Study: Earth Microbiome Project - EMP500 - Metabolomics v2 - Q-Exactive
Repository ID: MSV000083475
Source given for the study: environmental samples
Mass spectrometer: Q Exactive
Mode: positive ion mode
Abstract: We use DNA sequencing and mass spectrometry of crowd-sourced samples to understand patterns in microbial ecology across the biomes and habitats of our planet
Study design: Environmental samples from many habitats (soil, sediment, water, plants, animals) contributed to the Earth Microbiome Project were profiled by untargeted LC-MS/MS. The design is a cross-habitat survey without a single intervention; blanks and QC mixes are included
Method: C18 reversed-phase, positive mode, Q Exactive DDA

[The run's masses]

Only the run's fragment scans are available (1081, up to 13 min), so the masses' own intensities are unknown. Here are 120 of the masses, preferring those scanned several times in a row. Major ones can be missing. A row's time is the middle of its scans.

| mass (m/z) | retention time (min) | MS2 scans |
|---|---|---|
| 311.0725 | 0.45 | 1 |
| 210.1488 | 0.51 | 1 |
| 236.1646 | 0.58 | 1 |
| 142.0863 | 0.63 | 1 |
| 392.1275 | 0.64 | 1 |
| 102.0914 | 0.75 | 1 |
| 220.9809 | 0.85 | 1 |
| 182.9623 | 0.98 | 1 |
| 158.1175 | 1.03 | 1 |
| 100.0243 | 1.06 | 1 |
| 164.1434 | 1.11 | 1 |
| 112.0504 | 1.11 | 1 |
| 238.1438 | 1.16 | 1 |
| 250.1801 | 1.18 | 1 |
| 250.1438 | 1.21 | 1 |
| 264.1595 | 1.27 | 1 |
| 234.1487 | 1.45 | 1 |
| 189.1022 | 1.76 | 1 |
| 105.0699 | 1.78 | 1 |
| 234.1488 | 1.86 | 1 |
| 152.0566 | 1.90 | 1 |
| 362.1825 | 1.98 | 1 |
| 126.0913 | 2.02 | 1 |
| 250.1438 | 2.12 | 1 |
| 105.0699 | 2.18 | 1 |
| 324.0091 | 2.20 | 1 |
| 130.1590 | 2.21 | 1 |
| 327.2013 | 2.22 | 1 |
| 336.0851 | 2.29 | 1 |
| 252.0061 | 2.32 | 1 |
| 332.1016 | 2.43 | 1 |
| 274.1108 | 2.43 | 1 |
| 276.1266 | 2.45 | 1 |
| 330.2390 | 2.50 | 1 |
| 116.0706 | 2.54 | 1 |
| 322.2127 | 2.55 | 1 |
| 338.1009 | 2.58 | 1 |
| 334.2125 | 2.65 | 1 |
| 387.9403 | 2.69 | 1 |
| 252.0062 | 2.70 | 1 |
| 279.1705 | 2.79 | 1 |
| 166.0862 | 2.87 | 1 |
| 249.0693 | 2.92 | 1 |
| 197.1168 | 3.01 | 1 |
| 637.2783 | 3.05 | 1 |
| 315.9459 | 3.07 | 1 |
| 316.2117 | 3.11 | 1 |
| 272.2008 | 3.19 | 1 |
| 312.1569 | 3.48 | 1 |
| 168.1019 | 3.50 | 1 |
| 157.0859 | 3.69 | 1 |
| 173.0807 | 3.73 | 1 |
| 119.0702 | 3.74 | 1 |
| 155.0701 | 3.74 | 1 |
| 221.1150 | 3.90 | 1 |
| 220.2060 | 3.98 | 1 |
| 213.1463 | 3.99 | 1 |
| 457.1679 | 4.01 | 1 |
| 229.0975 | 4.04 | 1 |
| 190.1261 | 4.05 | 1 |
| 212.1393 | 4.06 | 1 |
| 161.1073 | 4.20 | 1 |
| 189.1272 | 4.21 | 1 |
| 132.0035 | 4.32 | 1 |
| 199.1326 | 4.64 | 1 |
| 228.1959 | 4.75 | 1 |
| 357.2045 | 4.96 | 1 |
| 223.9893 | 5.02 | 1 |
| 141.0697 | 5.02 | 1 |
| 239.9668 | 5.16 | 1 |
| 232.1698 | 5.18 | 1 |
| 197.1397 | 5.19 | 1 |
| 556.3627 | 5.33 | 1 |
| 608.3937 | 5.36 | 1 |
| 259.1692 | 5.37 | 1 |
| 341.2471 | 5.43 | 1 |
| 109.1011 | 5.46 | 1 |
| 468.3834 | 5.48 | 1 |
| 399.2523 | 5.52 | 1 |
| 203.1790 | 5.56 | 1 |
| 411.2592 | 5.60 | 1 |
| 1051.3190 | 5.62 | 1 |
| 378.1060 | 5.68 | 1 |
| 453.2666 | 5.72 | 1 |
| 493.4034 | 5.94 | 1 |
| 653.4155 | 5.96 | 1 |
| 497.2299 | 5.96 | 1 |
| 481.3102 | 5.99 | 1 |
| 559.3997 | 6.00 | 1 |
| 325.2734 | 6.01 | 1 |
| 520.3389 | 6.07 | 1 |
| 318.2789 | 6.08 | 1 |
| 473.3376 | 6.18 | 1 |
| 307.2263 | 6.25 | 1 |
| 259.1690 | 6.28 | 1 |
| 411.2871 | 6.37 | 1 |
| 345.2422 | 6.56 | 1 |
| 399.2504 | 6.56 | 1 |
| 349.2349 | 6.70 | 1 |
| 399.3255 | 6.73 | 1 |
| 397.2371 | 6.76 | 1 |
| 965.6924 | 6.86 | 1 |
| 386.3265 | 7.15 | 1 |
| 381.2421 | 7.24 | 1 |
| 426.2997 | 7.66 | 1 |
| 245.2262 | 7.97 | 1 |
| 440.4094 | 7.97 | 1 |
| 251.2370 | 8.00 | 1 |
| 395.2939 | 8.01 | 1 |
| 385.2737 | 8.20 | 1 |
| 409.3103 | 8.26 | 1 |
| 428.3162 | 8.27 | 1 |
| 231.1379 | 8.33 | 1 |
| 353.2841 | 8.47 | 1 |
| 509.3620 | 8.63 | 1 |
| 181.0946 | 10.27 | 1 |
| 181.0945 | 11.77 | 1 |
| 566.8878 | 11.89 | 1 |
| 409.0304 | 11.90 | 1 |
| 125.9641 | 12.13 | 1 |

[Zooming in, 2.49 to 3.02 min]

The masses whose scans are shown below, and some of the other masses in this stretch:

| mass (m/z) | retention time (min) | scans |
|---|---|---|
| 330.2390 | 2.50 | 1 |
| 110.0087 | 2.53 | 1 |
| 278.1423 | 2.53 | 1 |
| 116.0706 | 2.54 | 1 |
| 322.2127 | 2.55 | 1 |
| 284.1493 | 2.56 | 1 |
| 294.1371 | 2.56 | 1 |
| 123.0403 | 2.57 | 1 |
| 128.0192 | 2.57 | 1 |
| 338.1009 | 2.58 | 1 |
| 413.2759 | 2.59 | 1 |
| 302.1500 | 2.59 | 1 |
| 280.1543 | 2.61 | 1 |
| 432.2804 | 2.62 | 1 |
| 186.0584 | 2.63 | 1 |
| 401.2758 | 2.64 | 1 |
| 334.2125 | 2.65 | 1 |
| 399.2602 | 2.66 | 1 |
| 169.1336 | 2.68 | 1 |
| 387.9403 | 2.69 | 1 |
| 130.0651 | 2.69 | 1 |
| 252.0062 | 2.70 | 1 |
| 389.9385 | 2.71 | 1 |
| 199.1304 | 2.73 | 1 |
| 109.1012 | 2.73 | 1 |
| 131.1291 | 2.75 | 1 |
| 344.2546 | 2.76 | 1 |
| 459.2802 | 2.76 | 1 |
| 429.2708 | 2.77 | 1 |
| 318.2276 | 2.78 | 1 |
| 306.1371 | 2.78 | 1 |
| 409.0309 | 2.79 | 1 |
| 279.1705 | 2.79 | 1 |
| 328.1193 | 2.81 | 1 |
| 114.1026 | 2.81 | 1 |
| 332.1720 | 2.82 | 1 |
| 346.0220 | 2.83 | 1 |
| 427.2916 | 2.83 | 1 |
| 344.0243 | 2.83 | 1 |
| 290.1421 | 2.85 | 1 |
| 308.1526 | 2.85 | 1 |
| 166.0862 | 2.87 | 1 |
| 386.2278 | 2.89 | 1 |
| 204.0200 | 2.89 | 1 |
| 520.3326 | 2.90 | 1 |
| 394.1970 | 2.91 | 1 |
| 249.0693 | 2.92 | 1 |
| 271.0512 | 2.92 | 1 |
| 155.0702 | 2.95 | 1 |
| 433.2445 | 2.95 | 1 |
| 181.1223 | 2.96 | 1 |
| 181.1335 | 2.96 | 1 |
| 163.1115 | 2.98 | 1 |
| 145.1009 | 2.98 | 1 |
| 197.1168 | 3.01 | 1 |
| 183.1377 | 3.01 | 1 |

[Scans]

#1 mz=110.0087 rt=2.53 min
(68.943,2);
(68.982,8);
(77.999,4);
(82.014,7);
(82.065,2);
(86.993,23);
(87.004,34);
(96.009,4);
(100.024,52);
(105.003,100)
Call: Reads as magnesium adduct ion (MgC3H4NO2+).

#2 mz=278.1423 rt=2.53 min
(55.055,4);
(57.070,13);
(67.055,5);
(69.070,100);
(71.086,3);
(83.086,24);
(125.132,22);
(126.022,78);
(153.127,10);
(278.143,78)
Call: Likely formula C12H23NO4S ([M+H]+, ion C12H24NO4S+).
Annotated peaks:
  57.070 C4H9+
  67.055 C5H7+
  69.070 C5H9+
  83.086 C6H11+
  125.132 C9H17+
  126.022 C2H8NO3S+
  153.127 C10H17O+
  278.143 C12H24NO4S+ precursor

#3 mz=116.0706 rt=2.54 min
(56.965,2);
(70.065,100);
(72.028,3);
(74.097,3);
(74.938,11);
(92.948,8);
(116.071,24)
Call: Tentatively Proline, O=C(O)C1CCCN1 (C5H9NO2, [M+H]+).
Annotated peaks:
  70.065 C4H8N+ loss of CH2O2
  116.071 C5H10NO2+ precursor
Possible structures for C5H9NO2 [M+H]+ (probability):
  Proline, O=C(O)C1CCCN1 (0.52)
  2-(prop-1-enylamino)acetic acid, CC=CNCC(=O)O (0.03)
  something else (0.45)

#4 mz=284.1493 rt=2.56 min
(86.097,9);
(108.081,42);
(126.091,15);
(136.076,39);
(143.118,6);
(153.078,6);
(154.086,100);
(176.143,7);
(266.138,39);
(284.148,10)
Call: Ion formula C14H22NO5+; adduct and structure open.
Annotated peaks:
  86.097 C5H12N+
  108.081 C7H10N+
  126.091 C7H12NO+
  136.076 C8H10NO+
  154.086 C8H12NO2+
  176.143 C12H18N+
  266.138 C14H20NO4+ loss of H2O
  284.148 C14H22NO5+ precursor

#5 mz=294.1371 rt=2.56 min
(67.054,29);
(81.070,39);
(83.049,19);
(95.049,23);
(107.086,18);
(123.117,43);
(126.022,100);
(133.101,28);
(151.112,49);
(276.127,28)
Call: A weak lead: FA 10:1;O amide of taurine, C12H23NO5S, [M+H]+.
Annotated peaks:
  67.054 C5H7+
  81.070 C6H9+
  83.049 C5H7O+
  95.049 C6H7O+
  107.086 C8H11+
  123.117 C9H15+
  126.022 C2H8NO3S+
  133.101 C10H13+
  151.112 C10H15O+
  276.127 C12H22NO4S+ loss of H2O

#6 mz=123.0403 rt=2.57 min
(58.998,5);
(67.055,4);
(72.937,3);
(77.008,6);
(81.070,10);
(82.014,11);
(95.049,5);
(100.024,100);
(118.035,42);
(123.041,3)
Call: Reads as magnesium adduct ion (MgC4H7N2O+).

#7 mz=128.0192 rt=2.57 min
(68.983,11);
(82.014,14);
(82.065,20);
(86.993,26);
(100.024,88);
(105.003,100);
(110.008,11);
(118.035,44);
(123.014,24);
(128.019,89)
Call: Reads as magnesium adduct ion (MgC3H6NO3+).

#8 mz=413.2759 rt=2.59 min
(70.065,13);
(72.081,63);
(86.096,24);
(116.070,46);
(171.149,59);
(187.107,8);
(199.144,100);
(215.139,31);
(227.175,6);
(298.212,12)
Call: Likely formula C20H36N4O5 ([M+H]+, ion C20H37N4O5+).
Annotated peaks:
  70.065 C4H8N+
  72.081 C4H10N+
  86.096 C5H12N+
  116.070 C5H10NO2+
  171.149 C9H19N2O+
  187.107 C8H15N2O3+
  199.144 C10H19N2O2+
  215.139 C10H19N2O3+
  227.175 C12H23N2O2+
  298.212 C15H28N3O3+
Possible structures for C20H36N4O5 [M+H]+ (probability):
  CC(C)C(N)C(=O)NC(C(=O)NC(C(=O)N1CCCC1C(=O)O)C(C)C)C(C)C (in silico) (0.21)
  something else (0.79)

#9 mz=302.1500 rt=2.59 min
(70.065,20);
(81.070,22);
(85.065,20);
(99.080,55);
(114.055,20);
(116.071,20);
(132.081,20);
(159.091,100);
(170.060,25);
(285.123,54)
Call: [M+H]+ of C16H19N3O3: trp-pro, NC(Cc1c[nH]c2ccccc12)C(=O)N1CCCC1C(=O)O, or an isomer much like it.
Annotated peaks:
  70.065 C4H8N+
  81.070 C6H9+
  85.065 C5H9O+
  99.080 C6H11O+
  114.055 C5H8NO2+
  116.071 C5H10NO2+
  132.081 C9H10N+
  159.091 C10H11N2+
  170.060 C11H8NO+
  285.123 C16H17N2O3+ loss of NH3

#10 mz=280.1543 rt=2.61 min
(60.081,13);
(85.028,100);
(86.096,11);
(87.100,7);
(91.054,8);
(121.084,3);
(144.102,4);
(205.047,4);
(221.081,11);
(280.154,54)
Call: C15H22NO4, seen as [M]+. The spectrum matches Phenylacetyl-carnitine, C[N+](C)(C)CC(CC(=O)O)OC(=O)Cc1ccccc1 (MSI level 2).
Annotated peaks:
  60.081 C3H10N+ protonated trimethylamine
  85.028 C4H5O2+ acylcarnitine marker
  91.054 C7H7+ benzyl/tropylium
  144.102 C7H14NO2+
  221.081 C12H13O4+ loss of C3H9N
  280.154 C15H22NO4+ precursor

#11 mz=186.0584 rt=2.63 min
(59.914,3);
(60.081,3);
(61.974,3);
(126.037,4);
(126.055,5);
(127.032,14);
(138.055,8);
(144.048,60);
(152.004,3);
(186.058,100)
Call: Likely formula C8H11NO2S ([M+H]+, ion C8H12NO2S+).
Annotated peaks:
  126.037 C6H8NS+ loss of C2H4O2
  126.055 C6H8NO2+ loss of C2H4S
  138.055 C7H8NO2+ loss of CH4S
  144.048 C6H10NOS+ loss of C2H2O
  186.058 C8H12NO2S+ precursor
Possible structures for C8H11NO2S [M+H]+ (probability):
  CC(=O)OCCc1scnc1C (0.46)
  something else (0.54)

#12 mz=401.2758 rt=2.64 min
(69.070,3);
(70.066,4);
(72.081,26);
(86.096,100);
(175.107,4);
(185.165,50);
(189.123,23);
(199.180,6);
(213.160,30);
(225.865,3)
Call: Likely formula C19H36N4O5 ([M+H]+, ion C19H37N4O5+). Likely class: Polypeptides.
Annotated peaks:
  72.081 C4H10N+
  86.096 C5H12N+
  175.107 C7H15N2O3+
  185.165 C10H21N2O+
  189.123 C8H17N2O3+
  199.180 C11H23N2O+
  213.160 C11H21N2O2+

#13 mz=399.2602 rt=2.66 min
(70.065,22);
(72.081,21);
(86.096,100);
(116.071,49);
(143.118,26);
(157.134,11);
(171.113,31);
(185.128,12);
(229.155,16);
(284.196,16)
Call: [M+H]+ of C19H34N4O5; a weak lead is Ile-Gly-Leu-Pro, CCC(C)C(N)C(=O)NCC(=O)NC(CC(C)C)C(=O)N1CCCC1C(=O)O or something close to it.
Annotated peaks:
  70.065 C4H8N+
  72.081 C4H10N+
  86.096 C5H12N+
  116.071 C5H10NO2+
  143.118 C7H15N2O+
  157.134 C8H17N2O+
  171.113 C8H15N2O2+
  185.128 C9H17N2O2+
  229.155 C11H21N2O3+
  284.196 C14H26N3O3+

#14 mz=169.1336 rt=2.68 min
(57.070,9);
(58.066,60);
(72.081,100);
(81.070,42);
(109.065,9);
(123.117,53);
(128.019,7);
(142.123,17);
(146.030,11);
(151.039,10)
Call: Likely formula C9H16N2O ([M+H]+, ion C9H17N2O+).
Annotated peaks:
  57.070 C4H9+
  58.066 C3H8N+
  72.081 C4H10N+ loss of C5H7NO
  81.070 C6H9+ loss of C3H8N2O
  109.065 C7H9O+ loss of C2H8N2
  142.123 C8H16NO+ loss of HCN

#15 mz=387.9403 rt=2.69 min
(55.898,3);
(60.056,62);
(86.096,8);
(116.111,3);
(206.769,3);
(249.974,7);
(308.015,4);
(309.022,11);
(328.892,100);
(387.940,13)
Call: Likely formula C11H11Br2N5O ([M+H]+, ion C11H12Br2N5O+).
Annotated peaks:
  308.015 C11H11BrN5O+ loss of HBr
  309.022 C11H12BrN5O+•
  328.892 C10H7Br2N2O+ loss of CH5N3
  387.940 C11H12Br2N5O+ precursor
Possible structures for C11H11Br2N5O [M+H]+ (probability):
  cylindradine A, NC1=NC2c3[nH]c(Br)c(Br)c3C(=O)N3CCCC23N1 (0.17)
  Dibromoisophakellin, N=C1NC2c3c([nH]c(Br)c3Br)C(=O)N3CCCC23N1 (0.13)
  Dibromophakellin - CASMI2016 Category 1 - Challenge 6, NC1=NC2n3c(cc(Br)c3Br)C(=O)N3CCCC23N1 (0.06)
  something else (0.64)

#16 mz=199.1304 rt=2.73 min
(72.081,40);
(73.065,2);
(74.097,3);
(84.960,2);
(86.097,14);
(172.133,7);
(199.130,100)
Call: Low-mass fragments fit 74.097 C4H12N+.

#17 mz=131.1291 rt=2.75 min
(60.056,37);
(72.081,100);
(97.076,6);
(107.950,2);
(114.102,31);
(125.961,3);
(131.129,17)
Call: Agmatine, N=C(N)NCCCCN; C5H14N4, [M+H]+. No standard was run. Likely class: Organonitrogen compounds.
Annotated peaks:
  72.081 C4H10N+ loss of CH5N3
  114.102 C5H12N3+ loss of NH3
  131.129 C5H15N4+ precursor
Possible structures for C5H14N4 [M+H]+ (probability):
  Agmatine, N=C(N)NCCCCN (0.95)
  something else (0.05)

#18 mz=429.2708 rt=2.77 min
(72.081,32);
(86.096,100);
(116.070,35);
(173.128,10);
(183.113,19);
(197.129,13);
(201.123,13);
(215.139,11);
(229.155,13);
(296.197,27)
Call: Likely formula C20H36N4O6 ([M+H]+, ion C20H37N4O6+).
Annotated peaks:
  72.081 C4H10N+
  86.096 C5H12N+
  116.070 C5H10NO2+
  173.128 C8H17N2O2+
  183.113 C9H15N2O2+
  197.129 C10H17N2O2+
  201.123 C9H17N2O3+
  215.139 C10H19N2O3+
  229.155 C11H21N2O3+
  296.197 C15H26N3O3+

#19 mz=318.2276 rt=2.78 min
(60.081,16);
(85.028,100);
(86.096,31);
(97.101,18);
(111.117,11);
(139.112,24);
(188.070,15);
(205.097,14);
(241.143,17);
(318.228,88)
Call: Lipid: CAR 9:0;O (C16H31NO5, [M+H]+).
Annotated peaks:
  60.081 C3H10N+
  85.028 C4H5O2+
  86.096 C5H12N+
  97.101 C7H13+
  111.117 C8H15+
  139.112 C9H15O+
  241.143 C13H21O4+
  318.228 C16H32NO5+ precursor

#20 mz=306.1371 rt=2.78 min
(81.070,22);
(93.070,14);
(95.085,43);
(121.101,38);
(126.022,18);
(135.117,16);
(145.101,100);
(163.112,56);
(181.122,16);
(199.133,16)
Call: A weak lead: FA 11:2;O amide of taurine, C13H23NO5S, [M+H]+.
Annotated peaks:
  81.070 C6H9+
  93.070 C7H9+
  95.085 C7H11+
  121.101 C9H13+
  126.022 C2H8NO3S+
  135.117 C10H15+
  145.101 C11H13+
  163.112 C11H15O+
  181.122 C11H17O2+
  199.133 C11H19O3+

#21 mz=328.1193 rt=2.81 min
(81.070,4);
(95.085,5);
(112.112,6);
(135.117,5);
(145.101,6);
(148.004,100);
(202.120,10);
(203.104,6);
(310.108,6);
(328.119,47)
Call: Elutes with scan 20, and together they fit one molecule, C13H23NO5S, as [M+H]+ there and [M+Na]+ here. That would make the ion C13H23NNaO5S+.
Annotated peaks:
  95.085 C7H11+
  112.112 C7H14N+
  135.117 C10H15+
  145.101 C11H13+
  202.120 C11H17NNaO+
  203.104 C11H16NaO2+
  310.108 C13H21NNaO4S+ loss of H2O
  328.119 C13H23NNaO5S+ precursor

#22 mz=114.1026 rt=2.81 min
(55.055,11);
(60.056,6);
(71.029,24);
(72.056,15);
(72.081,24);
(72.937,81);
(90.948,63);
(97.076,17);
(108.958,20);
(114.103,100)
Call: Best ion formula, uncertain: C5H12N3+. Much of the strong signal is not assigned to this ion.

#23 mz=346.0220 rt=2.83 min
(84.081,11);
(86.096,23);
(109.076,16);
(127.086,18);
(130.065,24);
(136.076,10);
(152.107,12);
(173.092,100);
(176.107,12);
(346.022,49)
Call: Low-mass fragments fit 136.076 C8H10NO+, 130.065 C9H8N+, 127.086 C6H11N2O+, 109.076 C6H9N2+, 86.096 C5H12N+, 84.081 C5H10N+. Commonly read as 130.065 (indole methylene), 86.096 (leucine or isoleucine immonium), though other structures fit.

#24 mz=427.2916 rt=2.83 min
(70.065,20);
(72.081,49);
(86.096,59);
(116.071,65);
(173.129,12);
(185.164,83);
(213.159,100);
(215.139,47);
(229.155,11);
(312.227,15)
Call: Likely formula C21H38N4O5 ([M+H]+, ion C21H39N4O5+).
Annotated peaks:
  70.065 C4H8N+
  72.081 C4H10N+
  86.096 C5H12N+
  116.071 C5H10NO2+
  173.129 C8H17N2O2+
  185.164 C10H21N2O+
  213.159 C11H21N2O2+
  215.139 C10H19N2O3+
  229.155 C11H21N2O3+
  312.227 C16H30N3O3+
Possible structures for C21H38N4O5 [M+H]+ (probability):
  CC(C)CC(N)C(=O)NC(C(=O)NC(C(=O)N1CCCC1C(=O)O)C(C)C)C(C)C (in silico) (0.05)
  CCC(C)C(N)C(=O)NC(C(=O)NC(C(=O)N1CCCC1C(=O)O)C(C)C)C(C)C (in silico) (0.05)
  something else (0.90)

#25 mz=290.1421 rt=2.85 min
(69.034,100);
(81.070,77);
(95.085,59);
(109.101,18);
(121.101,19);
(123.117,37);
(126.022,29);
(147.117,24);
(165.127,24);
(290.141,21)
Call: Likely formula C13H23NO4S ([M+H]+, ion C13H24NO4S+).
Annotated peaks:
  69.034 C4H5O+
  81.070 C6H9+
  95.085 C7H11+
  109.101 C8H13+
  121.101 C9H13+
  123.117 C9H15+
  126.022 C2H8NO3S+
  147.117 C11H15+
  165.127 C11H17O+
  290.141 C13H24NO4S+ precursor

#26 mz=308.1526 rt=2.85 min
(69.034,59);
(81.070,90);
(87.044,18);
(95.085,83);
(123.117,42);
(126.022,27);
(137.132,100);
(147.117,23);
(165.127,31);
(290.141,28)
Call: A weak lead: FA 11:1;O amide of taurine, C13H25NO5S, [M+H]+.
Annotated peaks:
  69.034 C4H5O+
  81.070 C6H9+
  87.044 C4H7O2+
  95.085 C7H11+
  123.117 C9H15+
  126.022 C2H8NO3S+
  137.132 C10H17+
  147.117 C11H15+
  165.127 C11H17O+
  290.141 C13H24NO4S+ loss of H2O

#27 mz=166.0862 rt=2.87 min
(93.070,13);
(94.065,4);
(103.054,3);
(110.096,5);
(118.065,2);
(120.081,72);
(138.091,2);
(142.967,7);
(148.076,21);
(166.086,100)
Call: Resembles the [M+H]+ spectrum of Phenylacetic acid (O=C(O)Cc1ccccc1, m/z 137.0597); the precursor differs by +CH3N. (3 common, 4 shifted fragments) Formula C9H11NO2, [M+H]+. The formula is firmer than the structure.
Annotated peaks:
  93.070 C7H9+ loss of C2H3NO2
  94.065 C6H8N+ loss of C3H4O2
  110.096 C7H12N+ loss of C2O2
  120.081 C8H10N+ loss of CH2O2
  138.091 C8H12NO+ loss of CO
  148.076 C9H10NO+ loss of H2O
  166.086 C9H12NO2+ precursor

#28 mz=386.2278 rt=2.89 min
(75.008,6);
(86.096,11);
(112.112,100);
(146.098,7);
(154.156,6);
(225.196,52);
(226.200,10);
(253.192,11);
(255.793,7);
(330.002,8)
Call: Best ion formula, uncertain: C18H32N3O6+.
Annotated peaks:
  75.008 C2H3O3+
  86.096 C5H12N+
  112.112 C7H14N+
  225.196 C13H25N2O+

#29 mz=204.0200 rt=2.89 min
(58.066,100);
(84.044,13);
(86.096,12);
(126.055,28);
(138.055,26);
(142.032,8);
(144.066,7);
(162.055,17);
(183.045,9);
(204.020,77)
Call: Low-mass fragments fit 126.055 C6H8NO2+.

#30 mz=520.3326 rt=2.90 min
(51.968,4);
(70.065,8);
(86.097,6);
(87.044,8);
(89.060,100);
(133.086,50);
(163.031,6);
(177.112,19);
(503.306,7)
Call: Ion formula C22H50NO12+; adduct and structure open.
Annotated peaks:
  87.044 C4H7O2+
  89.060 C4H9O2+
  133.086 C6H13O3+
  177.112 C8H17O4+
  503.306 C22H47O12+ loss of NH3

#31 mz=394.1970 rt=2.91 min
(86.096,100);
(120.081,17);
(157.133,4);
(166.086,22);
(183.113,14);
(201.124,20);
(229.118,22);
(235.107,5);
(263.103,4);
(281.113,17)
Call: Likely formula C19H27N3O6 ([M+H]+, ion C19H28N3O6+).
Annotated peaks:
  86.096 C5H12N+
  120.081 C8H10N+
  166.086 C9H12NO2+
  183.113 C9H15N2O2+
  201.124 C9H17N2O3+
  229.118 C10H17N2O4+
  281.113 C13H17N2O5+

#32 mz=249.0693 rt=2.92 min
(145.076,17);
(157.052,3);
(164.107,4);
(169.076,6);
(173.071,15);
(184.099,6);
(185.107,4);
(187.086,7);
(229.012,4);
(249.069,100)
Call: Likely formula C12H12N2O2S ([M+H]+, ion C12H13N2O2S+).
Annotated peaks:
  145.076 C9H9N2+
  157.052 C10H7NO+•
  169.076 C11H9N2+ loss of CH4O2S
  173.071 C10H9N2O+ loss of C2H4OS
  184.099 C12H12N2+•
  185.107 C12H13N2+ loss of O2S
  187.086 C11H11N2O+ loss of CH2OS
  249.069 C12H13N2O2S+ precursor
Possible structures for C12H12N2O2S [M+H]+ (probability):
  O=S1(=O)CCNC=C1c1c[nH]c2ccccc12 (in silico) (0.07)
  O=S1(=O)C=C(c2c[nH]c3ccccc23)NCC1 (in silico) (0.04)
  something else (0.89)

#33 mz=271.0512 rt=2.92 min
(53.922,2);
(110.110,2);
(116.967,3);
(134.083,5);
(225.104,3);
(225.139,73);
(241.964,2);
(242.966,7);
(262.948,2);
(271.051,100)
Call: Comes out with scan 32, and together they fit one molecule, C12H12N2O2S, as [M+H]+ there and [M+Na]+ here. So this ion is probably C12H12N2NaO2S+.

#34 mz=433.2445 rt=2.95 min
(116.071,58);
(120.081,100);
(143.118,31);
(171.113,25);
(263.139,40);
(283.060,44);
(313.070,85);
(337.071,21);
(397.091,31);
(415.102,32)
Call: Best ion formula, uncertain: C22H33N4O5+.
Annotated peaks:
  116.071 C5H10NO2+
  120.081 C8H10N+
  143.118 C7H15N2O+
  171.113 C8H15N2O2+
  263.139 C14H19N2O3+

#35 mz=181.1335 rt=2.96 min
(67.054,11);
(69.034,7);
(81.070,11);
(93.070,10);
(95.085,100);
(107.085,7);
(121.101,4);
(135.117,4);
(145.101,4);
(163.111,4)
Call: [M+H]+ of C10H16N2O, probably Rilmenidine, C1COC(NC(C2CC2)C2CC2)=N1. Likely class: Azolines.
Annotated peaks:
  67.054 C5H7+
  69.034 C4H5O+
  81.070 C6H9+
  93.070 C7H9+ loss of C3H8N2O
  95.085 C7H11+ loss of C3H6N2O
  107.085 C8H11+ loss of C2H6N2O
Possible structures for C10H16N2O [M+H]+ (probability):
  Rilmenidine, C1COC(NC(C2CC2)C2CC2)=N1 (0.89)
  something else (0.11)

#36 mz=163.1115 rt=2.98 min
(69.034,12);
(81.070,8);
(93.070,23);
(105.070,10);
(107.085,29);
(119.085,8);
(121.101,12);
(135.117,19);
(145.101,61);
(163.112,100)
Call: Ion formula C11H15O+; adduct and structure open.
Annotated peaks:
  69.034 C4H5O+ loss of C7H10
  81.070 C6H9+ loss of C5H6O
  93.070 C7H9+ loss of C4H6O
  105.070 C8H9+ loss of C3H6O
  107.085 C8H11+ loss of C3H4O
  119.085 C9H11+ loss of C2H4O
  121.101 C9H13+ loss of C2H2O
  135.117 C10H15+ loss of CO
  145.101 C11H13+ loss of H2O
  163.112 C11H15O+ precursor

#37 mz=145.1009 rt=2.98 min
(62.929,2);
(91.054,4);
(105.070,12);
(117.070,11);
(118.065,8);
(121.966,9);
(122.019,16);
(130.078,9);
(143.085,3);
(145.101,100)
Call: Ion formula C11H13+; adduct and structure open.

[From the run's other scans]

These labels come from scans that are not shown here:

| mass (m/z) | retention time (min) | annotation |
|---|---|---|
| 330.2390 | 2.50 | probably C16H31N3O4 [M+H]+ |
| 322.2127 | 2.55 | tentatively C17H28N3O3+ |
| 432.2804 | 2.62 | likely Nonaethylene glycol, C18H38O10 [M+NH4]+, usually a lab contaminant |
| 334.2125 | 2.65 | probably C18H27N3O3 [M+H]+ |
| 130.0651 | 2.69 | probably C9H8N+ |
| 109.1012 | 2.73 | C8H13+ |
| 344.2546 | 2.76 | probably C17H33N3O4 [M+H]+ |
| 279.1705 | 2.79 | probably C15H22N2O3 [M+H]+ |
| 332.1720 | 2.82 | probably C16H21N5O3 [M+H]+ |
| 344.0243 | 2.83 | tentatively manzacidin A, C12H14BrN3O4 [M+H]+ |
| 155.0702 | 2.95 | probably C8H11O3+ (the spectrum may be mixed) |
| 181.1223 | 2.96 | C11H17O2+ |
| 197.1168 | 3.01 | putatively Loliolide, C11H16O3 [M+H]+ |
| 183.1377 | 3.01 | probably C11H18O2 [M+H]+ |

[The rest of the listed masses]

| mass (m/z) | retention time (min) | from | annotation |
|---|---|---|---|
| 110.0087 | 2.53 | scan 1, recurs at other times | probably a magnesium adduct ion (perhaps background, or a peak's tail) |
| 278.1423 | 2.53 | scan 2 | probably C12H23NO4S [M+H]+ |
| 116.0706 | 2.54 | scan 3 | tentatively Proline, C5H9NO2 [M+H]+ |
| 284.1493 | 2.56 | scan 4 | C14H22NO5+ |
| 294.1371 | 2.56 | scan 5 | tentatively FA 10:1;O amide of taurine, C12H23NO5S [M+H]+ |
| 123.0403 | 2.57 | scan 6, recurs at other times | probably a magnesium adduct ion (perhaps background, or a peak's tail) |
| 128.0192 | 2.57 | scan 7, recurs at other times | probably a magnesium adduct ion (perhaps background, or a peak's tail) |
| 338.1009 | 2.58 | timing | probably [M+2Na-H]+ of the molecule that gives 294.1371 (tentatively FA 10:1;O amide of taurine) |
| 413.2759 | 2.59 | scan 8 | probably C20H36N4O5 [M+H]+ |
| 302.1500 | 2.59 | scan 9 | trp-pro or an isomer, C16H19N3O3 [M+H]+ |
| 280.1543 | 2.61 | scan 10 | putatively Phenylacetyl-carnitine, C15H22NO4 [M]+ |
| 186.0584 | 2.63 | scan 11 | probably C8H11NO2S [M+H]+ |
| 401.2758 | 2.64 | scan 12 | probably C19H36N4O5 [M+H]+ |
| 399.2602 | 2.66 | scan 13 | tentatively Ile-Gly-Leu-Pro or an isomer, C19H34N4O5 [M+H]+ |
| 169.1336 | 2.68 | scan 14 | probably C9H16N2O [M+H]+ |
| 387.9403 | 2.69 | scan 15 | probably C11H11Br2N5O [M+H]+ |
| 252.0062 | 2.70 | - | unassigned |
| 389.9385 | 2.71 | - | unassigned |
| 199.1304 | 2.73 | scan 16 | unassigned |
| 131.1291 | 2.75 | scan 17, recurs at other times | Agmatine, C5H14N4 [M+H]+ (perhaps background, or a peak's tail) |
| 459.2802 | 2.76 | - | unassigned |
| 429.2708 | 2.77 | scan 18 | probably C20H36N4O6 [M+H]+ |
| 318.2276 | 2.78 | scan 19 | CAR 9:0;O, C16H31NO5 [M+H]+ |
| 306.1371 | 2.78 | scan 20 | tentatively FA 11:2;O amide of taurine, C13H23NO5S [M+H]+ |
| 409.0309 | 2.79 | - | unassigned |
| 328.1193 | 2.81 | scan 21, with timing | probably [M+Na]+ of the molecule that gives 306.1371 (tentatively FA 11:2;O amide of taurine) |
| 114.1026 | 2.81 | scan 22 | tentatively C5H12N3+ (the spectrum may be mixed) |
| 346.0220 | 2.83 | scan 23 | unassigned |
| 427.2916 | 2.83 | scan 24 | probably C21H38N4O5 [M+H]+ |
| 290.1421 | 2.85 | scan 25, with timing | probably [M+H-H2O]+ of the molecule that gives 308.1526 (tentatively FA 11:1;O amide of taurine) |
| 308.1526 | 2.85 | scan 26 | tentatively FA 11:1;O amide of taurine, C13H25NO5S [M+H]+ |
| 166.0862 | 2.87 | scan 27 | probably C9H11NO2 [M+H]+ |
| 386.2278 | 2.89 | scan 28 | tentatively C18H32N3O6+ |
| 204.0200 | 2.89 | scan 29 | unassigned |
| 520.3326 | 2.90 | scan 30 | C22H50NO12+ |
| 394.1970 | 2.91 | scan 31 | probably C19H27N3O6 [M+H]+ |
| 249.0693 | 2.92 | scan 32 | probably C12H12N2O2S [M+H]+ |
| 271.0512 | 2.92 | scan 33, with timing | probably [M+Na]+ of the molecule that gives 249.0693 (C12H12N2O2S) |
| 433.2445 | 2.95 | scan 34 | tentatively C22H33N4O5+ |
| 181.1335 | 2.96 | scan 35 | likely Rilmenidine, C10H16N2O [M+H]+ |
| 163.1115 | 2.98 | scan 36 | C11H15O+ |
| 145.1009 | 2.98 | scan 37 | probably C11H13+ |

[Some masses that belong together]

- At 2.56 min, 2 masses probably come from one molecule, tentatively FA 10:1;O amide of taurine (C12H23NO5S): 294.1371 [M+H]+ and 338.1009 [M+2Na-H]+.
- At 2.78 min, 2 masses probably come from one molecule, tentatively FA 11:2;O amide of taurine (C13H23NO5S): 306.1371 [M+H]+ and 328.1193 [M+Na]+.
- At 2.85 min, 2 masses probably come from one molecule, tentatively FA 11:1;O amide of taurine (C13H25NO5S): 308.1526 [M+H]+ and 290.1421 [M+H-H2O]+.
- At 2.92 min, 2 masses probably come from one molecule, C12H12N2O2S: 249.0693 [M+H]+ and 271.0512 [M+Na]+.